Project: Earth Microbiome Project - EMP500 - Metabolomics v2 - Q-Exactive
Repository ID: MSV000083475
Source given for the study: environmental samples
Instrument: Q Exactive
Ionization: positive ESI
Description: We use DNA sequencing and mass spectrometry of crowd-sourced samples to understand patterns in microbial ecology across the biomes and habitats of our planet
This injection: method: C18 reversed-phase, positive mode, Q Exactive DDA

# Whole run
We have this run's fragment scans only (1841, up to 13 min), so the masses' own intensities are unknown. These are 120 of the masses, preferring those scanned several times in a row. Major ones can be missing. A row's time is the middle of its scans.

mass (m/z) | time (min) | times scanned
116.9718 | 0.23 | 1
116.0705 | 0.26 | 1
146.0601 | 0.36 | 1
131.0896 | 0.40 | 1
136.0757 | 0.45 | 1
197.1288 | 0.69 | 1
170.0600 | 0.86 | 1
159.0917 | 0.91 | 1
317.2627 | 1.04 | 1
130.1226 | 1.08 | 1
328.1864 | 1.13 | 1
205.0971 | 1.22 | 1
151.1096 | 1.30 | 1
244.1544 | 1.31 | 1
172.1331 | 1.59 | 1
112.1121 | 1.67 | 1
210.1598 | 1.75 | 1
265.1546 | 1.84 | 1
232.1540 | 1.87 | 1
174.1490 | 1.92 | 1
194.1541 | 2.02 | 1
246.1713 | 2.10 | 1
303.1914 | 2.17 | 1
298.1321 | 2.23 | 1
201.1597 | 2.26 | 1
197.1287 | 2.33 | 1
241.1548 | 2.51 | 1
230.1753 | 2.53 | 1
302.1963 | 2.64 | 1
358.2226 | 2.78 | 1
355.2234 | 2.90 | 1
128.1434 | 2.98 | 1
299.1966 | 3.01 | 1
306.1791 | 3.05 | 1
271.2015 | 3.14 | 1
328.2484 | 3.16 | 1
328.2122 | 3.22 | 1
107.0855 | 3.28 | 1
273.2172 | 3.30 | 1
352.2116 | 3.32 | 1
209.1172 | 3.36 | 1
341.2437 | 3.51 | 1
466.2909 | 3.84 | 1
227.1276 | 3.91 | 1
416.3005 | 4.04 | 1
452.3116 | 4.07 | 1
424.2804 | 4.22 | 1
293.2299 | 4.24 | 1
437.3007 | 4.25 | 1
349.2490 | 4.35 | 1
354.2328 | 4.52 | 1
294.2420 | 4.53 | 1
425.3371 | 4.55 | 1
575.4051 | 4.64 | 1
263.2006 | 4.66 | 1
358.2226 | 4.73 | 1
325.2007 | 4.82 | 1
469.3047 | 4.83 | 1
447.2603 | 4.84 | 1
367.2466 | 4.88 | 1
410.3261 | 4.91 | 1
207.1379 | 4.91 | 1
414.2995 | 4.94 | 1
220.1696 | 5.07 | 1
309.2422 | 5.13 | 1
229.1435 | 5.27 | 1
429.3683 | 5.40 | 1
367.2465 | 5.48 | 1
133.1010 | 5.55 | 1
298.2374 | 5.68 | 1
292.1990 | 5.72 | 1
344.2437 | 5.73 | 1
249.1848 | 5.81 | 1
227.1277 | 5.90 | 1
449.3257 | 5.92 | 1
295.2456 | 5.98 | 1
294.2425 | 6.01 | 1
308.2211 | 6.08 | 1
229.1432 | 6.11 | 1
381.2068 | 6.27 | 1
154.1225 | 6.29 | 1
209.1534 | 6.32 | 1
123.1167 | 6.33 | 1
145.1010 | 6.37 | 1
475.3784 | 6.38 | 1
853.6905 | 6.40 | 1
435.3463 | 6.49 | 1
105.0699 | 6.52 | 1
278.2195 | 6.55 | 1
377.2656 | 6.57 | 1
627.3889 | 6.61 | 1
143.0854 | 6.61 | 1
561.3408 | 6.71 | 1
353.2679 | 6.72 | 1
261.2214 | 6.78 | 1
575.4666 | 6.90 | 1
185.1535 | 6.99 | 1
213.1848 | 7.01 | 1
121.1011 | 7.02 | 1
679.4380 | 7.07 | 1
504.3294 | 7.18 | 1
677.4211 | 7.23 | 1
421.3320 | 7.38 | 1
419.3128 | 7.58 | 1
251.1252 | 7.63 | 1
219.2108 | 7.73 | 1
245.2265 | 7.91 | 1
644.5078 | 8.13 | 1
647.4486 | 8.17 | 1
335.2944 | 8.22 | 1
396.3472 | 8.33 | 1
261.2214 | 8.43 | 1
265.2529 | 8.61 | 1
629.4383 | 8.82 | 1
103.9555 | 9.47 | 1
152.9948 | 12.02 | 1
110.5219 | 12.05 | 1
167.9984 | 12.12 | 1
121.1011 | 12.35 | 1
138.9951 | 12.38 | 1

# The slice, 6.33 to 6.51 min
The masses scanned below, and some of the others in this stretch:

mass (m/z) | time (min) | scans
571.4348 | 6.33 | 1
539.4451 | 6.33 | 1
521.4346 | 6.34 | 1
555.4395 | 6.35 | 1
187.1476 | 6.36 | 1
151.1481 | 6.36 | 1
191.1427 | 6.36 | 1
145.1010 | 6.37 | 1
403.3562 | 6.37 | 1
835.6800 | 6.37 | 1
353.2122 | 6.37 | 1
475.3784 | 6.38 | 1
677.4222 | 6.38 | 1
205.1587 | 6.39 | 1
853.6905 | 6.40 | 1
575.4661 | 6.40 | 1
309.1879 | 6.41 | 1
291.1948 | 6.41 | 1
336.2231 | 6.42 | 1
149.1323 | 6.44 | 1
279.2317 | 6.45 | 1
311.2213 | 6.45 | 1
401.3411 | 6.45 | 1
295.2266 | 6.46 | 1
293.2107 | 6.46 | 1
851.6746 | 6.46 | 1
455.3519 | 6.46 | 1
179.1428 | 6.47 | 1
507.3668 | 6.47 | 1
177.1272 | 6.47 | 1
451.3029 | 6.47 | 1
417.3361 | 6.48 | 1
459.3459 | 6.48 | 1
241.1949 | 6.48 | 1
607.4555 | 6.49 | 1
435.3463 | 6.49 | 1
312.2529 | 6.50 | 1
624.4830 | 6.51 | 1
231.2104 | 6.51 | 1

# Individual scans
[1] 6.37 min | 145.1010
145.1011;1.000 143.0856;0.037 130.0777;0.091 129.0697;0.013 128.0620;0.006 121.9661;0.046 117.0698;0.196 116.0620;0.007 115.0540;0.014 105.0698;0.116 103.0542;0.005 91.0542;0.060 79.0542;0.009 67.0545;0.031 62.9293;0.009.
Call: The ion is C11H13+.

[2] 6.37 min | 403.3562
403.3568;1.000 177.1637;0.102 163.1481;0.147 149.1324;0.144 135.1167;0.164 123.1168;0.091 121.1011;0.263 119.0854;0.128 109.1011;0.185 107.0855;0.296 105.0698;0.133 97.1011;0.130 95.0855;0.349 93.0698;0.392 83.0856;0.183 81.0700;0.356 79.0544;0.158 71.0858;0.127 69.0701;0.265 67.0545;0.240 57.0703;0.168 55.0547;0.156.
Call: Fragments: 93.0698 C7H9+, 81.0700 C6H9+. The ion is C27H47O2+.

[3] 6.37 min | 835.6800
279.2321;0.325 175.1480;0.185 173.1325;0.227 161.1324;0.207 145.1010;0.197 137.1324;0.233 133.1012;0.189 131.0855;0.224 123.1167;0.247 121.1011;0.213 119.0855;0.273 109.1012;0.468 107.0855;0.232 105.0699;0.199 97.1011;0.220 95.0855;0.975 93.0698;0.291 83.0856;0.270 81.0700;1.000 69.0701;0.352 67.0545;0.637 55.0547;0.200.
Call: Low-mass fragments fit 109.1012 C8H13+, 95.0855 C7H11+, 81.0700 C6H9+, 69.0701 C5H9+, 67.0545 C5H7+.

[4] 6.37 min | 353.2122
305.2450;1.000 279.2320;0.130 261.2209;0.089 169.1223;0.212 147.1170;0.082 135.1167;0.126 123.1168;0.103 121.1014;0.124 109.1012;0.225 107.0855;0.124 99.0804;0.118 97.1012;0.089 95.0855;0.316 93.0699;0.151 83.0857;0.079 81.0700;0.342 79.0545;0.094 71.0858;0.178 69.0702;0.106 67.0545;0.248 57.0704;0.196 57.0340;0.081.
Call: Best ion formula, uncertain: C23H29O3+. Possibly formed in the source.

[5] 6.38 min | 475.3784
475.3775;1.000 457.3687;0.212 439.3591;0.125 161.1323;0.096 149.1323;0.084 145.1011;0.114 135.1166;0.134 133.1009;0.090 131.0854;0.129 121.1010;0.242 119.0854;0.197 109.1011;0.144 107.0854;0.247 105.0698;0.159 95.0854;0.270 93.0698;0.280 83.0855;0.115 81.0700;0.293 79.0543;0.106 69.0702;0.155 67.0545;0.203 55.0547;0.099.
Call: The ion is C30H51O4+.

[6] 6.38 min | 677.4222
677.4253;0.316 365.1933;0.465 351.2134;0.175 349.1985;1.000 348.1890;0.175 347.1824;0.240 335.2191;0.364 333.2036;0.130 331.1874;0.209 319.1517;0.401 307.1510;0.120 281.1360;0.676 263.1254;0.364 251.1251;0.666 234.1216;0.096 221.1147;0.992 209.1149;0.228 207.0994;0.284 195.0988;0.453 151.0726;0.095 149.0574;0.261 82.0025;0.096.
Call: Tentative formulas, best first: C36H62NaO10+ 0.14.

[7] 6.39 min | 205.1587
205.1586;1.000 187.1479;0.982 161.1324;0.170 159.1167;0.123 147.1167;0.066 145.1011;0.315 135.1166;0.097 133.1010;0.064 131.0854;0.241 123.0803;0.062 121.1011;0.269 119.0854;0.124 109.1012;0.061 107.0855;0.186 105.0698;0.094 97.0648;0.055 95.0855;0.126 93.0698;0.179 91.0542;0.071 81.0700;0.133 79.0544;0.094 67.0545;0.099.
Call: The ion is C14H21O+.

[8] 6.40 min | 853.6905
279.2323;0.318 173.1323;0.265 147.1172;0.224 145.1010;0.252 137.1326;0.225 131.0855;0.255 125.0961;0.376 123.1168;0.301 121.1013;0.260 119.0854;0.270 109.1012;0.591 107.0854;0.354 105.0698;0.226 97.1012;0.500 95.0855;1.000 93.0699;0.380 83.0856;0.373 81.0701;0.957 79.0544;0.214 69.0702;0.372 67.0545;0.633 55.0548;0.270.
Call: Low-mass fragments fit 109.1012 C8H13+, 97.1012 C7H13+, 95.0855 C7H11+, 81.0701 C6H9+, 67.0545 C5H7+.

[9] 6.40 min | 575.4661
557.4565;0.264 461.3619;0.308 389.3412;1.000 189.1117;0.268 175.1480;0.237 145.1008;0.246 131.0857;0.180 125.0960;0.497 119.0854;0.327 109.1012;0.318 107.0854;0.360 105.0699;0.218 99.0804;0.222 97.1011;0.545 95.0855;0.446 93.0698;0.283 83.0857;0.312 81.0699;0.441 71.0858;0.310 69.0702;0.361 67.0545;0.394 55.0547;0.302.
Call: Best ion formula, uncertain: C36H63O5+. This ion alone may not settle the call.

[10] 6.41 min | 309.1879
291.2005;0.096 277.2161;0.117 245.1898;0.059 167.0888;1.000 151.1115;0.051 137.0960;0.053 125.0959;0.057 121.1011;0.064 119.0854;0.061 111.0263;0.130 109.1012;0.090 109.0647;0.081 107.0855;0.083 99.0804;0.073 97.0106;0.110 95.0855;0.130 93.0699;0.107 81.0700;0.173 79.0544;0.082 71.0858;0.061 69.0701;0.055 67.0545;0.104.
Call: Best ion formula, uncertain: C18H29O2S+.

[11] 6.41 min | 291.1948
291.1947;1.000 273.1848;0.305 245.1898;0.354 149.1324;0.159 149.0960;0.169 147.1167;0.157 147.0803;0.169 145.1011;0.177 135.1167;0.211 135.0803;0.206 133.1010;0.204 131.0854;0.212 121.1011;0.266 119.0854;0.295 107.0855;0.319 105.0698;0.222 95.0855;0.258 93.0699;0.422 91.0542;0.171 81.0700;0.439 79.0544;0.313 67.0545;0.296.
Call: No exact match. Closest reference: FA 18:4 ([M+H]+ 277.2162), shifted by +13.9793 (+O -H2). So [M+H]+ of C18H26O3. Likely change: CH2 oxidized to a carbonyl. The link is tentative.

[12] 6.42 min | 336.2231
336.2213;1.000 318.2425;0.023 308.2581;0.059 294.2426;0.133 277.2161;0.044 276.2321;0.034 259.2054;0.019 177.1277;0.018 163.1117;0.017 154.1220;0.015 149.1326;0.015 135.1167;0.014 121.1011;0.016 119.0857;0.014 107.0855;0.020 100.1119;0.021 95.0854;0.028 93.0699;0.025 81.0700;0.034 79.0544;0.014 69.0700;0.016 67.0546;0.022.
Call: Low-mass fragments fit 100.1119 C6H14N+, 95.0854 C7H11+, 93.0699 C7H9+, 81.0700 C6H9+, 67.0546 C5H7+.

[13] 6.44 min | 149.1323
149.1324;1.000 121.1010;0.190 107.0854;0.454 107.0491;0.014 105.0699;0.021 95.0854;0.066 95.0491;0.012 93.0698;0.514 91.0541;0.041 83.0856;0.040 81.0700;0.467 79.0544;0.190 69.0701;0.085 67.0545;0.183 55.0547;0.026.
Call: Fragments: 93.0698 C7H9+, 81.0700 C6H9+. The ion is C11H17+.

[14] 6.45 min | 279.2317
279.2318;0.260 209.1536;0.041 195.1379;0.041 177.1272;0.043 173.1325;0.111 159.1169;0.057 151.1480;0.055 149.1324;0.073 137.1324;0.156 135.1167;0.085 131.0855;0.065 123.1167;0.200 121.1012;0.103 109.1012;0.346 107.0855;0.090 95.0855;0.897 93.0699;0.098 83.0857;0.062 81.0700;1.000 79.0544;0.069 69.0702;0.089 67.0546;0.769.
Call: The ion is C18H31O2+. Likely class: Fatty Acyls.

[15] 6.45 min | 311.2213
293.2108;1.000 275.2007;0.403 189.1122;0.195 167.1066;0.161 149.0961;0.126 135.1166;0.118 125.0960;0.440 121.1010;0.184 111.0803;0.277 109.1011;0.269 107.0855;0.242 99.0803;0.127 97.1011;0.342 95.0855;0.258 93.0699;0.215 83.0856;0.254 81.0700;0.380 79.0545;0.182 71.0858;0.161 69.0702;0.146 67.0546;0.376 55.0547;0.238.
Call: The ion is C18H31O4+.

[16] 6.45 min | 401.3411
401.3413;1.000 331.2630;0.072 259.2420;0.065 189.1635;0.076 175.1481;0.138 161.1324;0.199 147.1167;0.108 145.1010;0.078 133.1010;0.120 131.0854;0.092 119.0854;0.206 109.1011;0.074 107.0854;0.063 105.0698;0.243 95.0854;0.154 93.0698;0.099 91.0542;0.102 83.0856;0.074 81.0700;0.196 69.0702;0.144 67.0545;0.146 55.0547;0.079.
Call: The ion is C27H45O2+.

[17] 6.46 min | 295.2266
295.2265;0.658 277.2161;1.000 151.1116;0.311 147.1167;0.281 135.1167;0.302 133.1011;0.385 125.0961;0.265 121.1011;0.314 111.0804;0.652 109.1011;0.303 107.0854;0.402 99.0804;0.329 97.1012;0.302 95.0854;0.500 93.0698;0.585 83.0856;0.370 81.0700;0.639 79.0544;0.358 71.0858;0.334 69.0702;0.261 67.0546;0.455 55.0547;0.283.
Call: The ion is C18H31O3+.

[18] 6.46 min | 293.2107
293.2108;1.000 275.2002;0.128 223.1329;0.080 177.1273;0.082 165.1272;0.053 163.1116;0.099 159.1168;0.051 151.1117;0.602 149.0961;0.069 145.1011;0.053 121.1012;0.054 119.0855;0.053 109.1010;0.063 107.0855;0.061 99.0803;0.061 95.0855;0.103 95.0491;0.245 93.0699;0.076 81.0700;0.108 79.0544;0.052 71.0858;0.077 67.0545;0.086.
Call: Peaks explained: 275.2002 C18H27O2+, 151.1117 C10H15O+, 95.0491 C6H7O+, 81.0700 C6H9+. The ion is C18H29O3+.

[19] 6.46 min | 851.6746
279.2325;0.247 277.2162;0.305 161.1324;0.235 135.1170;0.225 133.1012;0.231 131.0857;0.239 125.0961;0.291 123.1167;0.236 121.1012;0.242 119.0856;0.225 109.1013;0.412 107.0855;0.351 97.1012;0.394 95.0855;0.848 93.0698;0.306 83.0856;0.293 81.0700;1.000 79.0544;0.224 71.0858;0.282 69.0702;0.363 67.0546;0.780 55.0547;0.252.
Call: Best ion formula, uncertain: C54H91O7+. This ion alone may not settle the call.

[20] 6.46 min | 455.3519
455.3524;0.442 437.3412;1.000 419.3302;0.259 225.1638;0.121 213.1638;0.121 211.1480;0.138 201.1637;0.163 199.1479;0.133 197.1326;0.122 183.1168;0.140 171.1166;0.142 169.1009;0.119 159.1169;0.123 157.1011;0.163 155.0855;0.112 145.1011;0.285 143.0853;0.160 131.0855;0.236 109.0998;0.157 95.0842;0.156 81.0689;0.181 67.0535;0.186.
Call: The ion is C30H47O3+.

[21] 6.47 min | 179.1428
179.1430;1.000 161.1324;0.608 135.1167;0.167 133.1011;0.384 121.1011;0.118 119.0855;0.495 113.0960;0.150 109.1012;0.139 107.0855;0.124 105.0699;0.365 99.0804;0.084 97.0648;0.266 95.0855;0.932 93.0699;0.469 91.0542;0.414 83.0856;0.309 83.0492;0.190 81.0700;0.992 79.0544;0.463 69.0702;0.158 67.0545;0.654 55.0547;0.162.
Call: Fragment formulas: 161.1324 C12H17+, 95.0855 C7H11+, 81.0700 C6H9+, 67.0545 C5H7+. The ion is C12H19O+.

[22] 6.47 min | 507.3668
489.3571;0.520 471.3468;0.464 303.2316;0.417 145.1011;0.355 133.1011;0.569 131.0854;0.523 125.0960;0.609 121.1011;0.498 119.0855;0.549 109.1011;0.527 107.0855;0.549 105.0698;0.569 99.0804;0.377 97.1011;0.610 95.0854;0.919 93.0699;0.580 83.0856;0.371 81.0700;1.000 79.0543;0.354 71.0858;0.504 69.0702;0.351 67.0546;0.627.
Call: Peaks explained: 97.1011 C7H13+, 95.0854 C7H11+, 81.0700 C6H9+, 67.0546 C5H7+. The ion is C30H51O6+.

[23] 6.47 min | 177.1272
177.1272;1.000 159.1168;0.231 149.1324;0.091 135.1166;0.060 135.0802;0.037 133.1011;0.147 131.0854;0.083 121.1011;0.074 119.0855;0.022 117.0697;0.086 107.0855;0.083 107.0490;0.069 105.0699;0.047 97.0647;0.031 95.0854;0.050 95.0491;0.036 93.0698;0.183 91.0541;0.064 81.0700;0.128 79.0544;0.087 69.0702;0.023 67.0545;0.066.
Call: Fragment formulas: 159.1168 C12H15+, 93.0698 C7H9+. The ion is C12H17O+.

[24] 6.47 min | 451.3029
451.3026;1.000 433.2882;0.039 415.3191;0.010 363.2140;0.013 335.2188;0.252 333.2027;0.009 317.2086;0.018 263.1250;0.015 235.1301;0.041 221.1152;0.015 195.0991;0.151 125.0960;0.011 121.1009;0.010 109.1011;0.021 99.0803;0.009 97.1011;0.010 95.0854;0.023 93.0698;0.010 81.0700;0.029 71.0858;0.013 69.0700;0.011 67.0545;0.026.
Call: Assigned ions: 335.2188 C18H32NaO4+, 195.0991 C9H16NaO3+. Best ion formula, uncertain: C24H44NaO6+.

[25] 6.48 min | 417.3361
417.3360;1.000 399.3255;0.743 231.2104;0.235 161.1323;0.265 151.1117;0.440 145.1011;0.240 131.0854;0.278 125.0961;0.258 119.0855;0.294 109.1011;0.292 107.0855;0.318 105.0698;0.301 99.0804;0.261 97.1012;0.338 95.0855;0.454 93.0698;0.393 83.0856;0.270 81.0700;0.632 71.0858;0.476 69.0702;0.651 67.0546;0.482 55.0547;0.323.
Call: The ion is C27H45O3+.

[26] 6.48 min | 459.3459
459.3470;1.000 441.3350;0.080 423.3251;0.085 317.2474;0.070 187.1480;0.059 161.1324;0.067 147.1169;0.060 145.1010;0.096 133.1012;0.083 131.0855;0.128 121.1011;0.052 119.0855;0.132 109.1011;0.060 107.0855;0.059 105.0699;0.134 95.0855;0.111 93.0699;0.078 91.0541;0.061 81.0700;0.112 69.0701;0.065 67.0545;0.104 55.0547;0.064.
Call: The ion is C29H47O4+.

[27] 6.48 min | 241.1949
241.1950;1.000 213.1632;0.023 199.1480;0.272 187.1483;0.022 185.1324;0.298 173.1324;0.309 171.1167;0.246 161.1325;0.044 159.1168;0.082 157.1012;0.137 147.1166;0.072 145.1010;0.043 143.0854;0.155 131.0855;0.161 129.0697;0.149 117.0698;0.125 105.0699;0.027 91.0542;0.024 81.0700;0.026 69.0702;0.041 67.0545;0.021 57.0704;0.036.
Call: Assigned product ions: 199.1480 C15H19+, 185.1324 C14H17+, 173.1324 C13H17+. The ion is C18H25+.

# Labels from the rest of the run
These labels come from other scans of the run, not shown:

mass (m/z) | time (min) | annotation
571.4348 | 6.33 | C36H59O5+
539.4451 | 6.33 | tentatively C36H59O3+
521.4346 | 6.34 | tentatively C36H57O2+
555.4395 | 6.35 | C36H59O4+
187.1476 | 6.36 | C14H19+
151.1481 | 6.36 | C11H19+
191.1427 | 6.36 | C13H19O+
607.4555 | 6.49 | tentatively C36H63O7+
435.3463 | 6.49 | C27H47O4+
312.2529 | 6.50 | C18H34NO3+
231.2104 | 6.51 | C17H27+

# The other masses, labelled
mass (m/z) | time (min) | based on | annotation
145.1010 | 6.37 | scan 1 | C11H13+
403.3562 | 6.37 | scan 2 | C27H47O2+
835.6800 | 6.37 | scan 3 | unknown
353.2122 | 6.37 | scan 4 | tentatively C23H29O3+
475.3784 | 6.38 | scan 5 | C30H51O4+
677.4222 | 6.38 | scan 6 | unknown
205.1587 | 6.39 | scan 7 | C14H21O+
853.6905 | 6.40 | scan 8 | unknown
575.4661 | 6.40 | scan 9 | tentatively C36H63O5+
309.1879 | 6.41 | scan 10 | tentatively C18H29O2S+
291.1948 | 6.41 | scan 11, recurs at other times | probably C18H26O3 [M+H]+ (perhaps background, or a peak's tail)
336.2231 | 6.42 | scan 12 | unknown
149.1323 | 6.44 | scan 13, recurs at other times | C11H17+ (perhaps background, or a peak's tail)
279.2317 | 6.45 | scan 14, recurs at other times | C18H31O2+ (perhaps background, or a peak's tail)
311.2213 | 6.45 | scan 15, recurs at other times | C18H31O4+ (perhaps background, or a peak's tail)
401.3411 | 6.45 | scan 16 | C27H45O2+
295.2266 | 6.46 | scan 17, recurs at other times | C18H31O3+ (perhaps background, or a peak's tail)
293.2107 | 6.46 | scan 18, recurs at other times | C18H29O3+ (perhaps background, or a peak's tail)
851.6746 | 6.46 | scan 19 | tentatively C54H91O7+
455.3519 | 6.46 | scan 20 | C30H47O3+
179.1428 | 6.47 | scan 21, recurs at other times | C12H19O+ (perhaps background, or a peak's tail)
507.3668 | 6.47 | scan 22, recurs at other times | C30H51O6+ (perhaps background, or a peak's tail)
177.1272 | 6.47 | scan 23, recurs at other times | C12H17O+ (perhaps background, or a peak's tail)
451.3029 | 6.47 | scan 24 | tentatively C24H44NaO6+
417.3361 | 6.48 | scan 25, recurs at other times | C27H45O3+ (perhaps background, or a peak's tail)
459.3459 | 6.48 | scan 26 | C29H47O4+
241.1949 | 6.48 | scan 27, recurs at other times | C18H25+ (perhaps background, or a peak's tail)
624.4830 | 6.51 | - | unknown